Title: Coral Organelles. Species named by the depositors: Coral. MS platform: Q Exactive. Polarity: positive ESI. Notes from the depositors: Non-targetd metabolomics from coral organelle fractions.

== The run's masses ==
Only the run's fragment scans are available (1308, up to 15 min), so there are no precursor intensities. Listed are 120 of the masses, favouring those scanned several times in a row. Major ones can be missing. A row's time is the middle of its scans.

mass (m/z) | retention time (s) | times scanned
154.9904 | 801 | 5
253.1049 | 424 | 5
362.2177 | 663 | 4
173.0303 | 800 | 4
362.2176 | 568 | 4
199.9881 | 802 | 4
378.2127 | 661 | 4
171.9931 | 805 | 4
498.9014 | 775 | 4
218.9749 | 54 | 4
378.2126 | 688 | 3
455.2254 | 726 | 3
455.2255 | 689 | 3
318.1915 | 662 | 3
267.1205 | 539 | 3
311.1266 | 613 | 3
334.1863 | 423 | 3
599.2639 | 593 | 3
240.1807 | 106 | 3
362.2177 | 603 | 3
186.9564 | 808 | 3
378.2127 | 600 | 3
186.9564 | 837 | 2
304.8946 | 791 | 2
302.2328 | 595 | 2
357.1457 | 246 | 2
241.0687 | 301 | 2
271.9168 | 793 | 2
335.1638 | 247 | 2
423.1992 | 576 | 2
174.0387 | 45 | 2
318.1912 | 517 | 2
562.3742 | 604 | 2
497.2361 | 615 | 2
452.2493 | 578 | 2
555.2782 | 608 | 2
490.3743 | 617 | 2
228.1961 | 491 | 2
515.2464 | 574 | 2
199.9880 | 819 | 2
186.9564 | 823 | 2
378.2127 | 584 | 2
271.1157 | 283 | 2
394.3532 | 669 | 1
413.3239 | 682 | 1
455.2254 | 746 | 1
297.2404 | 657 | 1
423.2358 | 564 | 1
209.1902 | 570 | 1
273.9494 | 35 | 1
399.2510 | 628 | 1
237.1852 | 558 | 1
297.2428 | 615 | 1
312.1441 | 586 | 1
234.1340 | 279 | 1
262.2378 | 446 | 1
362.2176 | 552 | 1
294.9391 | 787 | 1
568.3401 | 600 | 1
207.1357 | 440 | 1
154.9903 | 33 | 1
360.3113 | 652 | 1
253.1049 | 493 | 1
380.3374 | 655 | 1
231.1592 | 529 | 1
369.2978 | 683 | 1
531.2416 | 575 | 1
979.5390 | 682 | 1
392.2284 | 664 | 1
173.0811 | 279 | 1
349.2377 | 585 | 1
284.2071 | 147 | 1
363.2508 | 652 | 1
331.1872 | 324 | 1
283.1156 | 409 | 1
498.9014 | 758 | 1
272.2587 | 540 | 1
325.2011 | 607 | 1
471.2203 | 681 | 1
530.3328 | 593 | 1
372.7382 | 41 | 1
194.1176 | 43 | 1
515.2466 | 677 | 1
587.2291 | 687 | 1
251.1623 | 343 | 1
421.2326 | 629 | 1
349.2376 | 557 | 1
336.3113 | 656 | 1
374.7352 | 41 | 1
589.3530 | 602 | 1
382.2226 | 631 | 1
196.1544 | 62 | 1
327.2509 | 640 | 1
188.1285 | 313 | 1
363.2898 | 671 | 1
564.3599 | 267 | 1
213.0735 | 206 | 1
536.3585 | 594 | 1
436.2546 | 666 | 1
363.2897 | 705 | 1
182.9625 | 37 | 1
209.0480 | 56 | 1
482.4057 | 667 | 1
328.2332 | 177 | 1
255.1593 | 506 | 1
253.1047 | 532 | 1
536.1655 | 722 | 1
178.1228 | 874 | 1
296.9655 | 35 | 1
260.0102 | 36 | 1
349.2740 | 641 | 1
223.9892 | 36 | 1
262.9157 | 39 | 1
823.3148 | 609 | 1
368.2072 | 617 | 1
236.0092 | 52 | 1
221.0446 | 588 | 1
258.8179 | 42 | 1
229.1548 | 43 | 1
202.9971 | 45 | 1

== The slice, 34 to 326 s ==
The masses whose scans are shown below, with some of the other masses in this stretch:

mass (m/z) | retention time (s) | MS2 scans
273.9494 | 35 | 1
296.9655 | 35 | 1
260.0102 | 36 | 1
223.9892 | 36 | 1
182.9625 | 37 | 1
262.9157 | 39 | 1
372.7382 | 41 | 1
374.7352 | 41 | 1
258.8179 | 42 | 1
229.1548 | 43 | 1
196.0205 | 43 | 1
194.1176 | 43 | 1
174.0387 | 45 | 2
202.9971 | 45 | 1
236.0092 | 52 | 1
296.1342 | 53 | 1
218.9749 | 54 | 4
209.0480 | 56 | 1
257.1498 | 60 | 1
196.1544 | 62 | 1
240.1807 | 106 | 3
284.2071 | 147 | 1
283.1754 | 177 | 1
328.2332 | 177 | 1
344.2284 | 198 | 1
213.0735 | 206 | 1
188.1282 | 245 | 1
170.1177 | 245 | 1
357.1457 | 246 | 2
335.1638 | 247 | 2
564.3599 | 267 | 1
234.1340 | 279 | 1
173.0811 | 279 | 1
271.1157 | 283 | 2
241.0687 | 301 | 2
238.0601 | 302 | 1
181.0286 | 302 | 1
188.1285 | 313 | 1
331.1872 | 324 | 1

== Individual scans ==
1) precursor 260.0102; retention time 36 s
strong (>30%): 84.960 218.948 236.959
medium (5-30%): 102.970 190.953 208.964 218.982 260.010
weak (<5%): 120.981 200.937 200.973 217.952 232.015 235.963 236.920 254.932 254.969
Likely inorganic or metal-containing ion.

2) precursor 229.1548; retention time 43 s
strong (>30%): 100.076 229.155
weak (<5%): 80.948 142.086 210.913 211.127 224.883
C11H21N2O3+; most likely C11H20N2O3 as [M+H]+. No structure assigned.
Fragment ions: 100.076: C5H10NO+ (loss of C6H11NO2) | 229.155: C11H21N2O3+ precursor

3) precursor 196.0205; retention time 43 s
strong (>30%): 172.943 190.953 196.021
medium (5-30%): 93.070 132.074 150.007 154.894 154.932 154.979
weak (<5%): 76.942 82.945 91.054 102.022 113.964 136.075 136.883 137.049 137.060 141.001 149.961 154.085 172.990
Likely inorganic or metal-containing ion.

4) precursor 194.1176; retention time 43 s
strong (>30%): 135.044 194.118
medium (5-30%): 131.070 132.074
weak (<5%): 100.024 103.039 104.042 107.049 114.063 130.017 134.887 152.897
The ion is C11H16NO2+.
Fragment ions: 107.049: C7H7O+ (loss of C4H9NO) | 135.044: C8H7O2+ (loss of C3H9N) | 194.118: C11H16NO2+ precursor

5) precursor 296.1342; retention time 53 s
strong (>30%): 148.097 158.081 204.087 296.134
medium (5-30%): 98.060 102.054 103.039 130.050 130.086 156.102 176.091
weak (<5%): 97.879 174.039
Ion formula probably C11H22NO8+.
Fragment ions: 98.060: C5H8NO+ (loss of C6H14O7) | 102.054: C4H8NO2+ (loss of C7H14O6) | 103.039: C4H7O3+ (loss of C7H15NO5) | 130.050: C5H8NO3+ (loss of C6H14O5) | 130.086: C6H12NO2+ (loss of C5H10O6) | 148.097: C6H14NO3+ (loss of C5H8O5) | 156.102: C8H14NO2+ (loss of C3H8O6) | 158.081: C7H12NO3+ (loss of C4H10O5) | 176.091: C7H14NO4+ (loss of C4H8O4) | 204.087: C8H14NO5+ (loss of C3H8O3) | 296.134: C11H22NO8+ precursor

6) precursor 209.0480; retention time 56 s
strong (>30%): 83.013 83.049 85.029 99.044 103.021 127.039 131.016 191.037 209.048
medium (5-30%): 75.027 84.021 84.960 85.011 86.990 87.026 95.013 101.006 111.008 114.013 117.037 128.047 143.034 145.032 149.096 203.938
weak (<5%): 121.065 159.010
The ion is C7H13O5S+.
Fragment ions: 75.027: C3H7S+ (loss of C4H6O5) | 83.013: C4H3O2+ | 83.049: C5H7O+ (loss of C2H6O4S) | 85.011: C4H5S+ (loss of C3H8O5) | 85.029: C4H5O2+ (loss of C3H8O3S) | 86.990: C3H3OS+ (loss of C4H10O4) | 87.026: C4H7S+ (loss of C3H6O5) | 95.013: C5H3O2+ | 99.044: C5H7O2+ (loss of C2H6O3S) | 101.006: C4H5OS+ (loss of C3H8O4) | 103.021: C4H7OS+ (loss of C3H6O4) | 111.008: C5H3O3+ | 117.037: C5H9OS+ (loss of C2H4O4) | 127.039: C6H7O3+ | 131.016: C5H7O2S+ (loss of C2H6O3) | 143.034: C6H7O4+ | 145.032: C6H9O2S+ (loss of CH2O2 + H2O) | 191.037: C7H11O4S+ (loss of H2O) | 209.048: C7H13O5S+ precursor

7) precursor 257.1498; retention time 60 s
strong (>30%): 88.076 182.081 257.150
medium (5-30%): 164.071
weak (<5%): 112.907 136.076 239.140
C12H21N2O4+; most likely C12H20N2O4 as [M+H]+. No structure assigned.
Fragment ions: 88.076: C4H10NO+ (loss of C8H11NO3) | 164.071: C9H10NO2+ | 182.081: C9H12NO3+ (loss of C3H9NO) | 257.150: C12H21N2O4+ precursor

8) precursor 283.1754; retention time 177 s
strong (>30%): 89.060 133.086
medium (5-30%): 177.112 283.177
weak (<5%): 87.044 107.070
[M+H]+, C12H26O7, OCCOCCOCCOCCOCCOCCO, Hexaethylene glycol [level 2]. (Organic oxygen compounds / Organooxygen compounds).
Fragment ions: 87.044: C4H7O2+ | 89.060: C4H9O2+ (loss of C8H18O5) | 133.086: C6H13O3+ (loss of C6H14O4) | 177.112: C8H17O4+ (loss of C4H10O3) | 283.177: C12H27O7+ precursor

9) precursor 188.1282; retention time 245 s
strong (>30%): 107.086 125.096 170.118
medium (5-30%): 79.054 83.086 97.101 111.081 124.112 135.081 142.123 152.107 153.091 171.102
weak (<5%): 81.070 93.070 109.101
Tentatively 9-amino-9-oxononanoic acid, NC(=O)CCCCCCCC(=O)O (C9H17NO3, [M+H]+). Class: Fatty Acyls.
Fragment ions: 79.054: C6H7+ | 83.086: C6H11+ (loss of C3H7NO3) | 93.070: C7H9+ | 97.101: C7H13+ (loss of C2H5NO3) | 107.086: C8H11+ | 111.081: C7H11O+ (loss of C2H7NO2) | 124.112: C8H14N+ (loss of CH2O2 + H2O) | 125.096: C8H13O+ (loss of CH5NO2) | 135.081: C9H11O+ (loss of 2 H2O + NH3) | 142.123: C8H16NO+ (loss of CH2O2) | 152.107: C9H14NO+ (loss of 2 H2O) | 153.091: C9H13O2+ (loss of H2O + NH3) | 170.118: C9H16NO2+ (loss of H2O) | 171.102: C9H15O3+ (loss of NH3)
Chance of each structure for C9H17NO3 [M+H]+: 0.53 9-amino-9-oxononanoic acid, NC(=O)CCCCCCCC(=O)O | 0.07 8-amino-7-oxononanoic acid, CC(N)C(=O)CCCCCC(=O)O | 0.05 8-amino-2-methyl-8-oxooctanoic acid, CC(CCCCCC(N)=O)C(=O)O | 0.35 something else

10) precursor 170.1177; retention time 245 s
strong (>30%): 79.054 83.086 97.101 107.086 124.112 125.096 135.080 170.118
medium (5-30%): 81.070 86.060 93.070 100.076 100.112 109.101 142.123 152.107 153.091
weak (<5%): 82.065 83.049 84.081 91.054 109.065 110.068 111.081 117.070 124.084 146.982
Elutes with scan 9, and together they fit one molecule, C9H17NO3, as [M+H]+ there and [M+H-H2O]+ here. The ion is then C9H16NO2+.
Fragment ions: 79.054: C6H7+ (loss of C3H9NO2) | 81.070: C6H9+ (loss of C3H7NO2) | 83.086: C6H11+ (loss of C3H5NO2) | 86.060: C4H8NO+ (loss of C5H8O) | 93.070: C7H9+ (loss of C2H7NO2) | 97.101: C7H13+ (loss of C2H3NO2) | 100.076: C5H10NO+ (loss of C4H6O) | 100.112: C6H14N+ (loss of C3H2O2) | 107.086: C8H11+ (loss of CH5NO2) | 109.101: C8H13+ (loss of CH3NO2) | 111.081: C7H11O+ (loss of C2H5NO) | 124.112: C8H14N+ (loss of CH2O2) | 125.096: C8H13O+ (loss of CH3NO) | 135.080: C9H11O+ (loss of H2O + NH3) | 142.123: C8H16NO+ (loss of CO) | 152.107: C9H14NO+ (loss of H2O) | 153.091: C9H13O2+ (loss of NH3) | 170.118: C9H16NO2+ precursor

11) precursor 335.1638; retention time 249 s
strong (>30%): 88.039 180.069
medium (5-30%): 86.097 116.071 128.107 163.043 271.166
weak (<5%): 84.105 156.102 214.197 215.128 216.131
C14H27N2O5S+; most likely C14H26N2O5S as [M+H]+. No structure assigned. Class: Carboxylic acids and derivatives.
Fragment ions: 86.097: C5H12N+ | 88.039: C3H6NO2+ | 116.071: C5H10NO2+ | 128.107: C7H14NO+ | 163.043: C6H11O3S+ (loss of C8H16N2O2) | 180.069: C6H14NO3S+ (loss of C8H13NO2) | 271.166: C13H23N2O4+ (loss of CH4OS)

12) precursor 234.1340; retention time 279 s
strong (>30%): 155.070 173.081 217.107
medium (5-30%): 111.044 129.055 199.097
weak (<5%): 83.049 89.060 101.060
The ion is C10H20NO5+.
Fragment ions: 89.060: C4H9O2+ (loss of C6H11NO3) | 111.044: C6H7O2+ | 129.055: C6H9O3+ (loss of C4H11NO2) | 155.070: C8H11O3+ | 173.081: C8H13O4+ (loss of C2H7NO) | 199.097: C10H15O4+ (loss of H2O + NH3) | 217.107: C10H17O5+ (loss of NH3)

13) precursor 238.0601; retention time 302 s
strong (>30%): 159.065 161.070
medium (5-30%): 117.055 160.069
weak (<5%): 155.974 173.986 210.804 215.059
Fragments with one fitting formula: 159.065 C7H11O4+, 117.055 C5H9O3+.

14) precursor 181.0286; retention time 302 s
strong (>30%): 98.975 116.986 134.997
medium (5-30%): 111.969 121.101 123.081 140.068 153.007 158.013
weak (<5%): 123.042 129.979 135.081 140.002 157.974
Likely inorganic or metal-containing ion.

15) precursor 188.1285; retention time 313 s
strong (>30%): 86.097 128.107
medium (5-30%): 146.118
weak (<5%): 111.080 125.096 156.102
C9H18NO3+; most likely C9H17NO3 as [M+H]+. No structure assigned. Class: Carboxylic acids and derivatives.
Fragment ions: 86.097: C5H12N+ (loss of C4H6O3) | 128.107: C7H14NO+ (loss of C2H4O2) | 146.118: C7H16NO2+ (loss of C2H2O)

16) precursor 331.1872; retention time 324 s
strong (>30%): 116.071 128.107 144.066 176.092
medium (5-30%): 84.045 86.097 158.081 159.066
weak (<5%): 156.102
C15H27N2O6+; most likely C15H26N2O6 as [M+H]+. No structure assigned. Class: Carboxylic acids and derivatives.
Fragment ions: 84.045: C4H6NO+ | 86.097: C5H12N+ | 116.071: C5H10NO2+ | 128.107: C7H14NO+ | 144.066: C6H10NO3+ (loss of C9H17NO3) | 158.081: C7H12NO3+ (loss of C8H15NO3) | 159.066: C7H11O4+ (loss of C8H16N2O2) | 176.092: C7H14NO4+ (loss of C8H13NO2)
Chance of each structure for C15H26N2O6 [M+H]+: 0.50 COC(=O)CCC(NC(=O)C(CC(C)C)NC(C)=O)C(=O)OC | 0.50 something else

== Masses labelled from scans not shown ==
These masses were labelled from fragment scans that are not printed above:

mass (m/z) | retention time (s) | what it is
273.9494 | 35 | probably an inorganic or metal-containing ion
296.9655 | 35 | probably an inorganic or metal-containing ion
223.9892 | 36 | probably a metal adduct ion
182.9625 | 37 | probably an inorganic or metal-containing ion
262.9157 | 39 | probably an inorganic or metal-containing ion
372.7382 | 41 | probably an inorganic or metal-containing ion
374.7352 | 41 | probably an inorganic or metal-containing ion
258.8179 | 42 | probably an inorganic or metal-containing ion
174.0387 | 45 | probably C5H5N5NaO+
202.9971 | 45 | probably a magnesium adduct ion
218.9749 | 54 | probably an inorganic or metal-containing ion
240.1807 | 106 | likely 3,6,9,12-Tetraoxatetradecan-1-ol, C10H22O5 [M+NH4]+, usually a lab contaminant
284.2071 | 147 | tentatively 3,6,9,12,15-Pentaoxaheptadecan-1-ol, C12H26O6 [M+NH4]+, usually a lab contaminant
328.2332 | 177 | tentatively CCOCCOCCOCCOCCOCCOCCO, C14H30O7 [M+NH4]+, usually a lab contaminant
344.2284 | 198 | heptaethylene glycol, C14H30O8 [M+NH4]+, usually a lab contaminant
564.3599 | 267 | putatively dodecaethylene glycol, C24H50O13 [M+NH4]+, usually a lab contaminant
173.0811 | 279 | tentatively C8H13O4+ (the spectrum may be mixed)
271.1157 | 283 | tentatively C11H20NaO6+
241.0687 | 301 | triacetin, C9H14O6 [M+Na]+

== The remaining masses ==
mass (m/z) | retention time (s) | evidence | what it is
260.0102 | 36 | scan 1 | probably an inorganic or metal-containing ion
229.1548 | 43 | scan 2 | probably C11H20N2O3 [M+H]+
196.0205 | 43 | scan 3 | probably an inorganic or metal-containing ion
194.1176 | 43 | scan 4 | C11H16NO2+
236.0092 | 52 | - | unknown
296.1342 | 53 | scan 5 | tentatively C11H22NO8+
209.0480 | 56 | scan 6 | C7H13O5S+
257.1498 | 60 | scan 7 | probably C12H20N2O4 [M+H]+
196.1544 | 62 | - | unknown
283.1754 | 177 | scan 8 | putatively Hexaethylene glycol, C12H26O7 [M+H]+, usually a lab contaminant
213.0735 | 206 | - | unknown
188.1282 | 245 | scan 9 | tentatively 9-amino-9-oxononanoic acid, C9H17NO3 [M+H]+
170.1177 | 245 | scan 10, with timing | probably [M+H-H2O]+ of the molecule that gives 188.1282 (tentatively 9-amino-9-oxononanoic acid)
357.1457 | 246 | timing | probably [M+Na]+ of the molecule that gives 335.1638 (C14H26N2O5S)
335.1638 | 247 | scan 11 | probably C14H26N2O5S [M+H]+
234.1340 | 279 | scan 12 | C10H20NO5+
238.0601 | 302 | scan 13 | unknown
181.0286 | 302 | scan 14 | probably an inorganic or metal-containing ion
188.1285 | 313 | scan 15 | probably C9H17NO3 [M+H]+
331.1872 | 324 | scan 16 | probably C15H26N2O6 [M+H]+

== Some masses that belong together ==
- At 245 s, 2 masses probably come from one molecule, tentatively 9-amino-9-oxononanoic acid (C9H17NO3): 188.1282 [M+H]+ and 170.1177 [M+H-H2O]+.
- At 247 s, 2 masses probably come from one molecule, C14H26N2O5S: 335.1638 [M+H]+ and 357.1457 [M+Na]+.